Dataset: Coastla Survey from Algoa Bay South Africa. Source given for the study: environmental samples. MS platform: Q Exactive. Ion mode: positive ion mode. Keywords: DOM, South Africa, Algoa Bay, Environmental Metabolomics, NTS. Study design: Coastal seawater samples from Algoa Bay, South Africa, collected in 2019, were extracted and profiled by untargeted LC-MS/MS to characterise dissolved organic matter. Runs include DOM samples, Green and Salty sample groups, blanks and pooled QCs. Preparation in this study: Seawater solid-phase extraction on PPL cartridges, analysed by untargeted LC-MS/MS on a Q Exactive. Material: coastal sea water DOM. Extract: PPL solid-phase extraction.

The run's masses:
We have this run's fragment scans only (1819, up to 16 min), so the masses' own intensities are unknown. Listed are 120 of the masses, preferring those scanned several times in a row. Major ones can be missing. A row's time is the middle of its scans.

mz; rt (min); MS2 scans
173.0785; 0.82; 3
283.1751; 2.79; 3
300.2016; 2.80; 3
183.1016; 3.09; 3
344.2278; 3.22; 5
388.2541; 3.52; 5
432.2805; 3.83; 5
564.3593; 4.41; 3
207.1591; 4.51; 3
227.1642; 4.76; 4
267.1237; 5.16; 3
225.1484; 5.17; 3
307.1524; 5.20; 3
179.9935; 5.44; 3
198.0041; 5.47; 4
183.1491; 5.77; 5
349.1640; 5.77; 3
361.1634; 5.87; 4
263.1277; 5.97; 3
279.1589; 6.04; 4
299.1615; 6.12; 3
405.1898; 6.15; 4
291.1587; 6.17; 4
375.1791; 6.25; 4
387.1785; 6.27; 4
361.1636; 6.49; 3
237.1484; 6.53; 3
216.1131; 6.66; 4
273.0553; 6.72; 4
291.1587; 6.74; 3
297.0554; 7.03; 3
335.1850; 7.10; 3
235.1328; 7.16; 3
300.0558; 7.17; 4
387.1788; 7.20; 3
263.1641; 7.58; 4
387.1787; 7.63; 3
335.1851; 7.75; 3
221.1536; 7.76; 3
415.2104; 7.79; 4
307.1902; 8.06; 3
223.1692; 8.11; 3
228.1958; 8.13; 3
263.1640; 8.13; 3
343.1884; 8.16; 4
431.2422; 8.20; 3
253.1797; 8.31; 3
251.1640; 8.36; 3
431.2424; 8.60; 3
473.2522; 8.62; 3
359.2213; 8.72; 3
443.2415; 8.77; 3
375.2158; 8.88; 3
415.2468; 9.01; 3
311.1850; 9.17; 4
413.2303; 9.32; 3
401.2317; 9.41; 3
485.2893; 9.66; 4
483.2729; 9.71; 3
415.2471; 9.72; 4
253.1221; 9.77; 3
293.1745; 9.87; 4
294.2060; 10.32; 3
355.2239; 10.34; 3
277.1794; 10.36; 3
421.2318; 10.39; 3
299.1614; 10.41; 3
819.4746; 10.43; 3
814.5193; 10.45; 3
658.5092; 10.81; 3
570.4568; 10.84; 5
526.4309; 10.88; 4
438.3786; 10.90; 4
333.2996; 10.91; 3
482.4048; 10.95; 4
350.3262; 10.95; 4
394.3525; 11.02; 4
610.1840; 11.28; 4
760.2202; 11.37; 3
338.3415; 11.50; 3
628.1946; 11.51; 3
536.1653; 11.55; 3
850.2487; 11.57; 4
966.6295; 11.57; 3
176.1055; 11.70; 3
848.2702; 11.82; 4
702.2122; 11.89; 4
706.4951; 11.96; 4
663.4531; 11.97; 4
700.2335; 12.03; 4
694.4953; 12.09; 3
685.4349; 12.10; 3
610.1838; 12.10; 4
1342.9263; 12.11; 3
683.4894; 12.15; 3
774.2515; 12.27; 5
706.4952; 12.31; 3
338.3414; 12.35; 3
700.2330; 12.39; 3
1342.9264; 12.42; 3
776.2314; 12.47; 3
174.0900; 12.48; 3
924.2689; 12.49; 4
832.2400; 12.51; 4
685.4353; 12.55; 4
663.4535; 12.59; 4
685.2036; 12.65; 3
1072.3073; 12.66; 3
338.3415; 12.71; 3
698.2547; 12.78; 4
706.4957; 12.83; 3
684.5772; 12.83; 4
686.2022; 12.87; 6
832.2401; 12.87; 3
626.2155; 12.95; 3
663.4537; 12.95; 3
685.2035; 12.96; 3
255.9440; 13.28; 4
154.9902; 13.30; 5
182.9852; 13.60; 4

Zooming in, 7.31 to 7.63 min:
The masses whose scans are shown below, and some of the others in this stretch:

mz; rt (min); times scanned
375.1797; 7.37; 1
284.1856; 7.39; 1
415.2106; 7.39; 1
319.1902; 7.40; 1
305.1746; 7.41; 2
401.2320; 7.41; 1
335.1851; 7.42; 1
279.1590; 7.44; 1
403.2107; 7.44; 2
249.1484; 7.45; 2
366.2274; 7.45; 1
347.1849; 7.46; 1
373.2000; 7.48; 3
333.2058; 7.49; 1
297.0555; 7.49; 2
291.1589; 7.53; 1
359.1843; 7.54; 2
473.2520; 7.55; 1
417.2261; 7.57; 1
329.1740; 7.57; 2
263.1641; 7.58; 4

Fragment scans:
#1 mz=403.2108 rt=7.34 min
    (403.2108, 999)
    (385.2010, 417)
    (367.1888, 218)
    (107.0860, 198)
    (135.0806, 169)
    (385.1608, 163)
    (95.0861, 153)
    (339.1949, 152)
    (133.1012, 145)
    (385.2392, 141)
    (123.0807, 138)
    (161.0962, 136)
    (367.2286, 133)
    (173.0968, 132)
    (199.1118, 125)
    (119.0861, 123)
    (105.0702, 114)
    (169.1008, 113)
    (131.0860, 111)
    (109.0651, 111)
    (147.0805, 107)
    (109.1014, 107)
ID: Ion formula C23H31O6+; adduct and structure open.
Peak formulas, by exact mass:
95.0861: C7H11+
105.0702: C8H9+
107.0860: C8H11+
109.0651: C7H9O+
109.1014: C8H13+
119.0861: C9H11+
123.0807: C8H11O+
131.0860: C10H11+
147.0805: C10H11O+
161.0962: C11H13O+
169.1008: C13H13+
173.0968: C12H13O+
199.1118: C14H15O+
385.2010: C23H29O5+ loss of H2O
403.2108: precursor

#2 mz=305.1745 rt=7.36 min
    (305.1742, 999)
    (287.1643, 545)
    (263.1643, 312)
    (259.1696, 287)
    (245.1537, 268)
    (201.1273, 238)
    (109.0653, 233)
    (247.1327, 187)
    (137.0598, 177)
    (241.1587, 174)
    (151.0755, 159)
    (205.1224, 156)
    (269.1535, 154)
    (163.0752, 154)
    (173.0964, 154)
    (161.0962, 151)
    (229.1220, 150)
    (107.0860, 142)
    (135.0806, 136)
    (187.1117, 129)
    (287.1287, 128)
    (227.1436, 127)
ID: Ion formula C18H25O4+; adduct and structure open.
Peak formulas, by exact mass:
107.0860: C8H11+
109.0653: C7H9O+
137.0598: C8H9O2+
151.0755: C9H11O2+
161.0962: C11H13O+
163.0752: C10H11O2+
173.0964: C12H13O+
187.1117: C13H15O+
201.1273: C14H17O+
205.1224: C13H17O2+
227.1436: C16H19O+ loss of C2H6O3
229.1220: C15H17O2+ loss of C3H8O2
241.1587: C17H21O+ loss of CH2O2 + H2O
245.1537: C16H21O2+ loss of C2H4O2
247.1327: C15H19O3+ loss of C3H6O
259.1696: C17H23O2+ loss of CH2O2
263.1643: C16H23O3+ loss of C2H2O
269.1535: C18H21O2+ loss of 2 H2O
287.1643: C18H23O3+ loss of H2O
305.1742: precursor

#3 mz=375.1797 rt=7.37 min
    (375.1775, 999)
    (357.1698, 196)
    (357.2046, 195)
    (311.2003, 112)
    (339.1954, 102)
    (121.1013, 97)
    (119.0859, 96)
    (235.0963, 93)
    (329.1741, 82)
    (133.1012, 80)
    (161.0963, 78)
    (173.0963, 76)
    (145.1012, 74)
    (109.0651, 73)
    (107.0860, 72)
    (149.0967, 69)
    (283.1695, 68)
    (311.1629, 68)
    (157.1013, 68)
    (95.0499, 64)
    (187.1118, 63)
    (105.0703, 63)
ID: Precursor loses H2O to 357.1698, CH2O2 to 329.1741. Small ions: 157.1013 C12H13+, 149.0967 C10H13O+, 119.0859 C9H11+, 109.0651 C7H9O+, 107.0860 C8H11+, 105.0703 C8H9+.

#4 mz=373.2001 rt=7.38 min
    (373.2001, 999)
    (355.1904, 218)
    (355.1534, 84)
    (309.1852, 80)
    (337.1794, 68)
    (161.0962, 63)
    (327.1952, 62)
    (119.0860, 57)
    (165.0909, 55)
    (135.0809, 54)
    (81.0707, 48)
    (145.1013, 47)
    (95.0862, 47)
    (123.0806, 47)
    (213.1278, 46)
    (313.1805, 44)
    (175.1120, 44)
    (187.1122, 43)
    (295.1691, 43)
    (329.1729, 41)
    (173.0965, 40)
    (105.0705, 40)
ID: Ion formula C22H29O5+; adduct and structure open.
Peak formulas, by exact mass:
81.0707: C6H9+
95.0862: C7H11+
105.0705: C8H9+
119.0860: C9H11+
123.0806: C8H11O+
161.0962: C11H13O+
165.0909: C10H13O2+
173.0965: C12H13O+
175.1120: C12H15O+
187.1122: C13H15O+
213.1278: C15H17O+
295.1691: C20H23O2+ loss of C2H6O3
309.1852: C21H25O2+ loss of CH2O2 + H2O
313.1805: C20H25O3+ loss of C2H4O2
355.1904: C22H27O4+ loss of H2O
373.2001: precursor
Chance of each structure for C22H28O5 [M+H]+:
0.06 C=C1CC2C3CCC4=CC(=O)CCC4(C)C3C(=O)CC2(C)C1(O)C(=O)CO
0.04 CC1CC2C3CCC4=CC(=O)CCC4(C)C3C(=O)CC2(C)C1C(=O)C(=O)O
0.90 none of these

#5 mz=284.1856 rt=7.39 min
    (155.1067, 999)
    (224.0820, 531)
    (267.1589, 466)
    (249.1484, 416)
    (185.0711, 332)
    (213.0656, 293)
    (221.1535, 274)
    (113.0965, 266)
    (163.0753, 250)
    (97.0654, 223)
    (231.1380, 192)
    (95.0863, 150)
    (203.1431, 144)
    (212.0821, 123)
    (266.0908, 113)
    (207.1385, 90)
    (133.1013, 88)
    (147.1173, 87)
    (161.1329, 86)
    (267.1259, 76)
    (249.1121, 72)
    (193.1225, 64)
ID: Best ion formula, uncertain: C15H26NO4+. This scan alone may not settle the call.
Peak formulas, by exact mass:
95.0863: C7H11+
97.0654: C6H9O+
113.0965: C7H13O+
147.1173: C11H15+
155.1067: C9H15O2+
161.1329: C12H17+
193.1225: C12H17O2+ loss of C3H9NO2
203.1431: C14H19O+
207.1385: C13H19O2+ loss of C2H7NO2
221.1535: C14H21O2+ loss of CH5NO2
231.1380: C15H19O2+ loss of 2 H2O + NH3
249.1484: C15H21O3+ loss of H2O + NH3
267.1589: C15H23O4+ loss of NH3

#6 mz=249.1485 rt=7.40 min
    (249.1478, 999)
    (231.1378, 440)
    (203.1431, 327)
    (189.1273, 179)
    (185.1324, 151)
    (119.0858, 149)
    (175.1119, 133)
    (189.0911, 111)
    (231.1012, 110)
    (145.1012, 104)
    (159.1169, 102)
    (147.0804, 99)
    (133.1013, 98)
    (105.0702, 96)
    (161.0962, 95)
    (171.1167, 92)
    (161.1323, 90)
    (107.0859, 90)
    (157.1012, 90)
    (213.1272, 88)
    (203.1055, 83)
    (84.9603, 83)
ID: Ion formula C15H21O3+; adduct and structure open. Class: Prenol lipids.
Peak formulas, by exact mass:
105.0702: C8H9+
107.0859: C8H11+
119.0858: C9H11+
147.0804: C10H11O+
157.1012: C12H13+ loss of C3H8O3
161.0962: C11H13O+ loss of C4H8O2
161.1323: C12H17+ loss of C3H4O3
171.1167: C13H15+ loss of C2H6O3
175.1119: C12H15O+ loss of C3H6O2
185.1324: C14H17+ loss of CH2O2 + H2O
189.0911: C12H13O2+ loss of C3H8O
189.1273: C13H17O+ loss of C2H4O2
203.1431: C14H19O+ loss of CH2O2
213.1272: C15H17O+ loss of 2 H2O
231.1378: C15H19O2+ loss of H2O
249.1478: precursor

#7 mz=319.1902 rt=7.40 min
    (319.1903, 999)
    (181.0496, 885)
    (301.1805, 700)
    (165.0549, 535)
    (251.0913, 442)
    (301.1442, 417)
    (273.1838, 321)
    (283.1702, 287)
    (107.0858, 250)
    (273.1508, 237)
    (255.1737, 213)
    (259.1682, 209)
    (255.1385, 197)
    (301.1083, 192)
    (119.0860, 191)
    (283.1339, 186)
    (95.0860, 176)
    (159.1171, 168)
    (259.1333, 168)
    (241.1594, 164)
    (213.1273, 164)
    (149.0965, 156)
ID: Ion formula C19H27O4+; adduct and structure open.
Peak formulas, by exact mass:
95.0860: C7H11+
107.0858: C8H11+
119.0860: C9H11+
149.0965: C10H13O+
165.0549: C9H9O3+
181.0496: C9H9O4+
213.1273: C15H17O+
241.1594: C17H21O+ loss of C2H6O3
255.1385: C17H19O2+
259.1333: C16H19O3+ loss of C3H8O
283.1702: C19H23O2+ loss of 2 H2O
301.1805: C19H25O3+ loss of H2O
319.1903: precursor

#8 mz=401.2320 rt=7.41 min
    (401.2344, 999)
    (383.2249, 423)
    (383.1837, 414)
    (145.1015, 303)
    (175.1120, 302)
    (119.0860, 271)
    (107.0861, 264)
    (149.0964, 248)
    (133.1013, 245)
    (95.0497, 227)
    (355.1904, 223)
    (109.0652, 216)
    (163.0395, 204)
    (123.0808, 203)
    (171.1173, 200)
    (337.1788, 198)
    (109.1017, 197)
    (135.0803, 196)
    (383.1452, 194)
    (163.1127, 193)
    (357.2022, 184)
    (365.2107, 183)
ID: Ion C24H33O5+, likely [M+H]+ of C24H32O5; structure open.
Peak formulas, by exact mass:
95.0497: C6H7O+
107.0861: C8H11+
109.0652: C7H9O+
109.1017: C8H13+
119.0860: C9H11+
123.0808: C8H11O+
149.0964: C10H13O+
163.0395: C9H7O3+
163.1127: C11H15O+
171.1173: C13H15+
175.1120: C12H15O+
355.1904: C22H27O4+ loss of C2H6O
401.2344: precursor

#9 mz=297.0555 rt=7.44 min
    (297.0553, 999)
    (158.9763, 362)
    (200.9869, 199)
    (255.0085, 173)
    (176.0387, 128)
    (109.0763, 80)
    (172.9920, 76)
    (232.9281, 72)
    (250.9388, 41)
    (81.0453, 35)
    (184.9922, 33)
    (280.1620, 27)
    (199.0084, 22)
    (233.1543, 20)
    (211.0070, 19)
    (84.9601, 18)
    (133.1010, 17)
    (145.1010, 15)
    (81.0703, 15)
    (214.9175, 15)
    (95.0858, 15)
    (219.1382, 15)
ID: C14H14Cl2N2O, [M+H]+: imazalil or an isomer (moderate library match). C=CCOC(Cn1ccnc1)c1ccc(Cl)cc1Cl. Compound class: Benzenoids / Benzene and substituted derivatives.
Peak formulas, by exact mass:
81.0453: C4H5N2+
109.0763: C6H9N2+
158.9763: C7H5Cl2+
172.9920: C8H7Cl2+
176.0387: C11H9Cl+•
184.9922: C9H7Cl2+
199.0084: C10H9Cl2+ loss of C4H6N2O
200.9869: C9H7Cl2O+ loss of C5H8N2
255.0085: C11H9Cl2N2O+ loss of C3H6
297.0553: precursor

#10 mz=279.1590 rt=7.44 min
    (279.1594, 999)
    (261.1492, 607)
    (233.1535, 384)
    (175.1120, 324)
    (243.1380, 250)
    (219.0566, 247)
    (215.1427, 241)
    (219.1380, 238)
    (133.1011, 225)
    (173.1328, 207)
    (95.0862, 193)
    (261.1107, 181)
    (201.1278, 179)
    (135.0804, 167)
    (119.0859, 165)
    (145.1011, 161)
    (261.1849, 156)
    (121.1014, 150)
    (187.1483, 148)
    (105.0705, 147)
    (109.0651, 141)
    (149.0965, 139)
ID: Ion C16H23O4+, likely [M+H]+ of C16H22O4; structure open.
Peak formulas, by exact mass:
95.0862: C7H11+
105.0705: C8H9+
109.0651: C7H9O+
119.0859: C9H11+
149.0965: C10H13O+
173.1328: C13H17+
175.1120: C12H15O+
187.1483: C14H19+ loss of C2H4O4
201.1278: C14H17O+ loss of C2H6O3
215.1427: C15H19O+ loss of CH2O2 + H2O
219.1380: C14H19O2+ loss of C2H4O2
233.1535: C15H21O2+ loss of CH2O2
243.1380: C16H19O2+ loss of 2 H2O
261.1492: C16H21O3+ loss of H2O
279.1594: precursor

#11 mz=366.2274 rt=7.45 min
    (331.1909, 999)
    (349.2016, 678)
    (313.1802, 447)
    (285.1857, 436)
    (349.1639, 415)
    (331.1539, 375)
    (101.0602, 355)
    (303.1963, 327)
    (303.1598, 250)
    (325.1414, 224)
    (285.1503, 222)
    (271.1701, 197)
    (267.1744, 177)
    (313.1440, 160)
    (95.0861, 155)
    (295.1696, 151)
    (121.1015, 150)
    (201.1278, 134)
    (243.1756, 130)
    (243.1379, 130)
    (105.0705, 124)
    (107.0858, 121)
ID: Ion C20H32NO5+, likely [M+NH4]+ of C20H28O5; structure open.
Peak formulas, by exact mass:
95.0861: C7H11+
101.0602: C5H9O2+
105.0705: C8H9+
107.0858: C8H11+
201.1278: C14H17O+
243.1756: C17H23O+
267.1744: C19H23O+
271.1701: C18H23O2+
285.1857: C19H25O2+
295.1696: C20H23O2+
303.1598: C18H23O4+
303.1963: C19H27O3+ loss of CH5NO2
313.1802: C20H25O3+ loss of 2 H2O + NH3
331.1909: C20H27O4+ loss of H2O + NH3
349.2016: C20H29O5+ loss of NH3

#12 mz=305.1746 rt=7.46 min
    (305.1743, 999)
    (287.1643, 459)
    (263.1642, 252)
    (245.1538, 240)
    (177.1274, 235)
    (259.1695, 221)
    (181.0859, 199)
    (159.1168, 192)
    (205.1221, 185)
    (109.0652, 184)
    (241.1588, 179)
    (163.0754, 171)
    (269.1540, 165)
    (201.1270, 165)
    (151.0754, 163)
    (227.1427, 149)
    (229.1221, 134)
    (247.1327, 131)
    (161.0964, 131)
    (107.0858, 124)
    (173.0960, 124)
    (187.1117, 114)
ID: Ion formula C18H25O4+; adduct and structure open.
Peak formulas, by exact mass:
107.0858: C8H11+
109.0652: C7H9O+
151.0754: C9H11O2+
161.0964: C11H13O+
163.0754: C10H11O2+
173.0960: C12H13O+
177.1274: C12H17O+
181.0859: C10H13O3+
187.1117: C13H15O+
201.1270: C14H17O+
205.1221: C13H17O2+
227.1427: C16H19O+ loss of C2H6O3
229.1221: C15H17O2+ loss of C3H8O2
241.1588: C17H21O+ loss of CH2O2 + H2O
245.1538: C16H21O2+ loss of C2H4O2
247.1327: C15H19O3+ loss of C3H6O
259.1695: C17H23O2+ loss of CH2O2
263.1642: C16H23O3+ loss of C2H2O
269.1540: C18H21O2+ loss of 2 H2O
287.1643: C18H23O3+ loss of H2O
305.1743: precursor

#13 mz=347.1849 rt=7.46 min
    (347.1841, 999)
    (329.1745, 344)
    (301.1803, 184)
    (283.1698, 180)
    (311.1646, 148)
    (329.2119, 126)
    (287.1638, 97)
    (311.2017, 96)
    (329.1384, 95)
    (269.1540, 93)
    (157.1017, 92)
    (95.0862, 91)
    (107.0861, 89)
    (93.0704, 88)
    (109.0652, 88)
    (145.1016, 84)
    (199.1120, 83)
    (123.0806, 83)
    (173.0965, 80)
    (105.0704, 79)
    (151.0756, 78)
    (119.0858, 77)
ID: Ion formula C20H27O5+; adduct and structure open.
Peak formulas, by exact mass:
93.0704: C7H9+
95.0862: C7H11+
105.0704: C8H9+
107.0861: C8H11+
109.0652: C7H9O+
119.0858: C9H11+
123.0806: C8H11O+
151.0756: C9H11O2+
157.1017: C12H13+
173.0965: C12H13O+
199.1120: C14H15O+
269.1540: C18H21O2+ loss of C2H6O3
283.1698: C19H23O2+ loss of CH2O2 + H2O
301.1803: C19H25O3+ loss of CH2O2
311.1646: C20H23O3+ loss of 2 H2O
329.1745: C20H25O4+ loss of H2O
347.1841: precursor

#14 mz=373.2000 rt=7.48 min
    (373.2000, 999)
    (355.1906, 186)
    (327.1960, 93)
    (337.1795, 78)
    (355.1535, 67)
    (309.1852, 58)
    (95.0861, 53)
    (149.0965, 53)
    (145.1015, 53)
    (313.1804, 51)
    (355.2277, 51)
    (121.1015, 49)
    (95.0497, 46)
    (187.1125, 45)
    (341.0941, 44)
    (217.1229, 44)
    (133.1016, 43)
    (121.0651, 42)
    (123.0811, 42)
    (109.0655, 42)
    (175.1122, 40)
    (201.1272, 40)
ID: Ion formula C22H29O5+; adduct and structure open.
Peak formulas, by exact mass:
95.0497: C6H7O+
95.0861: C7H11+
109.0655: C7H9O+
121.0651: C8H9O+
123.0811: C8H11O+
149.0965: C10H13O+
175.1122: C12H15O+
187.1125: C13H15O+
201.1272: C14H17O+
217.1229: C14H17O2+
309.1852: C21H25O2+ loss of CH2O2 + H2O
313.1804: C20H25O3+ loss of C2H4O2
327.1960: C21H27O3+ loss of CH2O2
355.1906: C22H27O4+ loss of H2O
373.2000: precursor
Chance of each structure for C22H28O5 [M+H]+:
0.12 meprednisone, CC1CC2C3CCC4=CC(=O)C=CC4(C)C3C(=O)CC2(C)C1(O)C(=O)CO
0.88 none of these

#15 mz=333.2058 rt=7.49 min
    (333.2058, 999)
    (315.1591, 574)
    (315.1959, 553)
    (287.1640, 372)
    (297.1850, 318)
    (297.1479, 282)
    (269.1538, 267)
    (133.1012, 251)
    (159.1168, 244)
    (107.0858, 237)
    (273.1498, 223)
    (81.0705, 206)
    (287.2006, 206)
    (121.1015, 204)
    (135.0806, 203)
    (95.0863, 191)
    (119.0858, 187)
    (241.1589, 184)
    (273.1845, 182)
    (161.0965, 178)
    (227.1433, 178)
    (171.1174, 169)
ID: Ion C20H29O4+, likely [M+H]+ of C20H28O4; structure open.
Peak formulas, by exact mass:
81.0705: C6H9+
95.0863: C7H11+
107.0858: C8H11+
119.0858: C9H11+
161.0965: C11H13O+
171.1174: C13H15+
227.1433: C16H19O+
241.1589: C17H21O+ loss of C3H8O3
269.1538: C18H21O2+
273.1498: C17H21O3+ loss of C3H8O
287.1640: C18H23O3+ loss of C2H6O
287.2006: C19H27O2+ loss of CH2O2
297.1850: C20H25O2+ loss of 2 H2O
315.1959: C20H27O3+ loss of H2O
333.2058: precursor

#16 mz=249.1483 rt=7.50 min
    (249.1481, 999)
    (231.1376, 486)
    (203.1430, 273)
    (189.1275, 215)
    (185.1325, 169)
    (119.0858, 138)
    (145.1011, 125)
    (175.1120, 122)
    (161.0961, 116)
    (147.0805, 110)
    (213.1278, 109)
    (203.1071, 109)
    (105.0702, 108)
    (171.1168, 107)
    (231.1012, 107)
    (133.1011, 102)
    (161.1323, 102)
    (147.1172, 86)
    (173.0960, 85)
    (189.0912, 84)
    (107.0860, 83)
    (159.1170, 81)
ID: Ion C15H21O3+, likely [M+H]+ of C15H20O3; structure open. Class: Prenol lipids.
Peak formulas, by exact mass:
105.0702: C8H9+
107.0860: C8H11+
119.0858: C9H11+
147.0805: C10H11O+
147.1172: C11H15+
161.0961: C11H13O+ loss of C4H8O2
161.1323: C12H17+ loss of C3H4O3
171.1168: C13H15+ loss of C2H6O3
173.0960: C12H13O+ loss of C3H8O2
175.1120: C12H15O+ loss of C3H6O2
185.1325: C14H17+ loss of CH2O2 + H2O
189.0912: C12H13O2+ loss of C3H8O
189.1275: C13H17O+ loss of C2H4O2
203.1071: C13H15O2+ loss of C2H6O
203.1430: C14H19O+ loss of CH2O2
213.1278: C15H17O+ loss of 2 H2O
231.1376: C15H19O2+ loss of H2O
249.1481: precursor

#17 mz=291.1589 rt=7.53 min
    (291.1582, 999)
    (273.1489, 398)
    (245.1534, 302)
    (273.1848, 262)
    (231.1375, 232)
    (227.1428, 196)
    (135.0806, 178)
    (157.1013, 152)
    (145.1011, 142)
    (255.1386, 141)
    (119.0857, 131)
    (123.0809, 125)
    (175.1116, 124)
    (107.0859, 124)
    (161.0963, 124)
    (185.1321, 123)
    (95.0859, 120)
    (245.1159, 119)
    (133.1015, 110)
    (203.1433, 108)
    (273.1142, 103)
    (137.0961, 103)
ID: Ion formula C17H23O4+; adduct and structure open.
Peak formulas, by exact mass:
95.0859: C7H11+
107.0859: C8H11+
119.0857: C9H11+
123.0809: C8H11O+
137.0961: C9H13O+
157.1013: C12H13+
161.0963: C11H13O+
175.1116: C12H15O+
185.1321: C14H17+
203.1433: C14H19O+ loss of C3H4O3
227.1428: C16H19O+ loss of CH2O2 + H2O
231.1375: C15H19O2+ loss of C2H4O2
245.1534: C16H21O2+ loss of CH2O2
255.1386: C17H19O2+ loss of 2 H2O
273.1489: C17H21O3+ loss of H2O
291.1582: precursor

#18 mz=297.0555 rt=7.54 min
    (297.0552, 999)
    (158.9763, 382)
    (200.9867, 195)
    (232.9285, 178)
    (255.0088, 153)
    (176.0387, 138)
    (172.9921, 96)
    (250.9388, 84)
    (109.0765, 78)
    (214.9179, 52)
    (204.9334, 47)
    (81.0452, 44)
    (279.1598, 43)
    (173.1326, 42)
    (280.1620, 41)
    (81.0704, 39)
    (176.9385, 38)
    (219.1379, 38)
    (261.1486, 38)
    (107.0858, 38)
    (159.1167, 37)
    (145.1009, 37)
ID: [M+H]+ of C14H14Cl2N2O: imazalil, C=CCOC(Cn1ccnc1)c1ccc(Cl)cc1Cl, or an isomer much like it. Class: Benzene and substituted derivatives.
Peak formulas, by exact mass:
81.0452: C4H5N2+
81.0704: C6H9+
107.0858: C8H11+
109.0765: C6H9N2+
158.9763: C7H5Cl2+
172.9921: C8H7Cl2+
176.0387: C11H9Cl+•
200.9867: C9H7Cl2O+ loss of C5H8N2
255.0088: C11H9Cl2N2O+ loss of C3H6
297.0552: precursor
Chance of each structure for C14H14Cl2N2O [M+H]+:
0.44 imazalil, C=CCOC(Cn1ccnc1)c1ccc(Cl)cc1Cl
0.56 none of these

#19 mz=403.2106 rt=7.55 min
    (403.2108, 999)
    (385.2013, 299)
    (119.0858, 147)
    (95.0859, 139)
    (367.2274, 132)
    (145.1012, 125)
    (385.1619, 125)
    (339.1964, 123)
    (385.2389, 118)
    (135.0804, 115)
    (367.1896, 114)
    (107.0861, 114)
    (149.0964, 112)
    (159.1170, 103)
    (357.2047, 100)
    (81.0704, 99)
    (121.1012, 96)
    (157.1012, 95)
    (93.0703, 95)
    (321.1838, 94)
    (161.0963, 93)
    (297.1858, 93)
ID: Ion formula C23H31O6+; adduct and structure open.
Peak formulas, by exact mass:
81.0704: C6H9+
93.0703: C7H9+
95.0859: C7H11+
107.0861: C8H11+
119.0858: C9H11+
149.0964: C10H13O+
157.1012: C12H13+
161.0963: C11H13O+
297.1858: C20H25O2+
339.1964: C22H27O3+ loss of CH2O2 + H2O
385.2013: C23H29O5+ loss of H2O
403.2108: precursor

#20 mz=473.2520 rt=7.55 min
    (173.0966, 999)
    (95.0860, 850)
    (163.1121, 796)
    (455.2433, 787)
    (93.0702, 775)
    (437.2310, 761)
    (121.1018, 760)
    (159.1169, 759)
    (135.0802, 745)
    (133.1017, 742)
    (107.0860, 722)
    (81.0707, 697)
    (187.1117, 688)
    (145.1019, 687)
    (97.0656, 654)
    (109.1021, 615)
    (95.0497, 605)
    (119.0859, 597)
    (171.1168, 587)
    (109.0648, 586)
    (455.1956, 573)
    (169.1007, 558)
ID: Best ion formula, uncertain: C27H37O7+.
Peak formulas, by exact mass:
81.0707: C6H9+
93.0702: C7H9+
95.0497: C6H7O+
95.0860: C7H11+
97.0656: C6H9O+
107.0860: C8H11+
109.0648: C7H9O+
109.1021: C8H13+
119.0859: C9H11+
163.1121: C11H15O+
169.1007: C13H13+
171.1168: C13H15+
173.0966: C12H13O+
187.1117: C13H15O+
455.2433: C27H35O6+ loss of H2O

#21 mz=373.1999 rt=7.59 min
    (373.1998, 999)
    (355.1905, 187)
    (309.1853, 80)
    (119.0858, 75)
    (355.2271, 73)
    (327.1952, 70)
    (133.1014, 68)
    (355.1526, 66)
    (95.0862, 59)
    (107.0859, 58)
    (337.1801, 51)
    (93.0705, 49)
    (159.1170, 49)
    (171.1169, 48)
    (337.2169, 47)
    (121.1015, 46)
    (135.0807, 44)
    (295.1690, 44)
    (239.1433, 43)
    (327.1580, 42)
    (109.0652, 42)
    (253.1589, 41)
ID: Best ion formula, uncertain: C22H29O5+.
Peak formulas, by exact mass:
93.0705: C7H9+
95.0862: C7H11+
107.0859: C8H11+
109.0652: C7H9O+
119.0858: C9H11+
171.1169: C13H15+
239.1433: C17H19O+
253.1589: C18H21O+
295.1690: C20H23O2+ loss of C2H6O3
309.1853: C21H25O2+ loss of CH2O2 + H2O
327.1952: C21H27O3+ loss of CH2O2
337.1801: C22H25O3+ loss of 2 H2O
355.1905: C22H27O4+ loss of H2O
373.1998: precursor

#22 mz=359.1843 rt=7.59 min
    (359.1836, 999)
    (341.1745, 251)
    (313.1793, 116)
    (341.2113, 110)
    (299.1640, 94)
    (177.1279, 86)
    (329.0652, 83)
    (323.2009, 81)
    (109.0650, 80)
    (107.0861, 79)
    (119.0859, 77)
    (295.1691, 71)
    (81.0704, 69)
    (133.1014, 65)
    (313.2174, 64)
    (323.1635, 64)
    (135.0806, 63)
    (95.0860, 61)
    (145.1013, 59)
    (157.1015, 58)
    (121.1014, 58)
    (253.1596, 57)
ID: Precursor loses H2O to 341.1745, CH2O2 to 313.1793, C2H4O2 to 299.1640, CH2O2 + H2O to 295.1691. Small ions: 157.1015 C12H13+, 119.0859 C9H11+, 109.0650 C7H9O+, 107.0861 C8H11+, 95.0860 C7H11+, 81.0704 C6H9+.

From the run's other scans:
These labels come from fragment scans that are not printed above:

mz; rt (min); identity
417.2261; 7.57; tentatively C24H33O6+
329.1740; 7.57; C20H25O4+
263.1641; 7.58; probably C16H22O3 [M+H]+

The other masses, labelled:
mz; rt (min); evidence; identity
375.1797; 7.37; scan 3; unlabelled
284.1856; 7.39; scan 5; tentatively C15H26NO4+
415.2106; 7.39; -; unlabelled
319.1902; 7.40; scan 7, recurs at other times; C19H27O4+ (perhaps background, or a peak's tail)
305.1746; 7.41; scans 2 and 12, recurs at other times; C18H25O4+ (perhaps background, or a peak's tail)
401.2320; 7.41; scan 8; probably C24H32O5 [M+H]+
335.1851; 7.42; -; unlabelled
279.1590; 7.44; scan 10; probably C16H22O4 [M+H]+
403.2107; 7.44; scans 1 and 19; C23H31O6+
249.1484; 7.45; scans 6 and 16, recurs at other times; probably C15H20O3 [M+H]+ (perhaps background, or a peak's tail)
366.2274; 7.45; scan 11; probably C20H28O5 [M+NH4]+
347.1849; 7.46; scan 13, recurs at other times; C20H27O5+ (perhaps background, or a peak's tail)
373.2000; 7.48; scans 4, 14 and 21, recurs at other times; C22H29O5+ (perhaps background, or a peak's tail)
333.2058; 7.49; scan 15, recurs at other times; probably C20H28O4 [M+H]+ (perhaps background, or a peak's tail)
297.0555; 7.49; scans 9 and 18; imazalil or an isomer, C14H14Cl2N2O [M+H]+
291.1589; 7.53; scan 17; C17H23O4+
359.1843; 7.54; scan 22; unlabelled
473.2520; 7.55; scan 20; tentatively C27H37O7+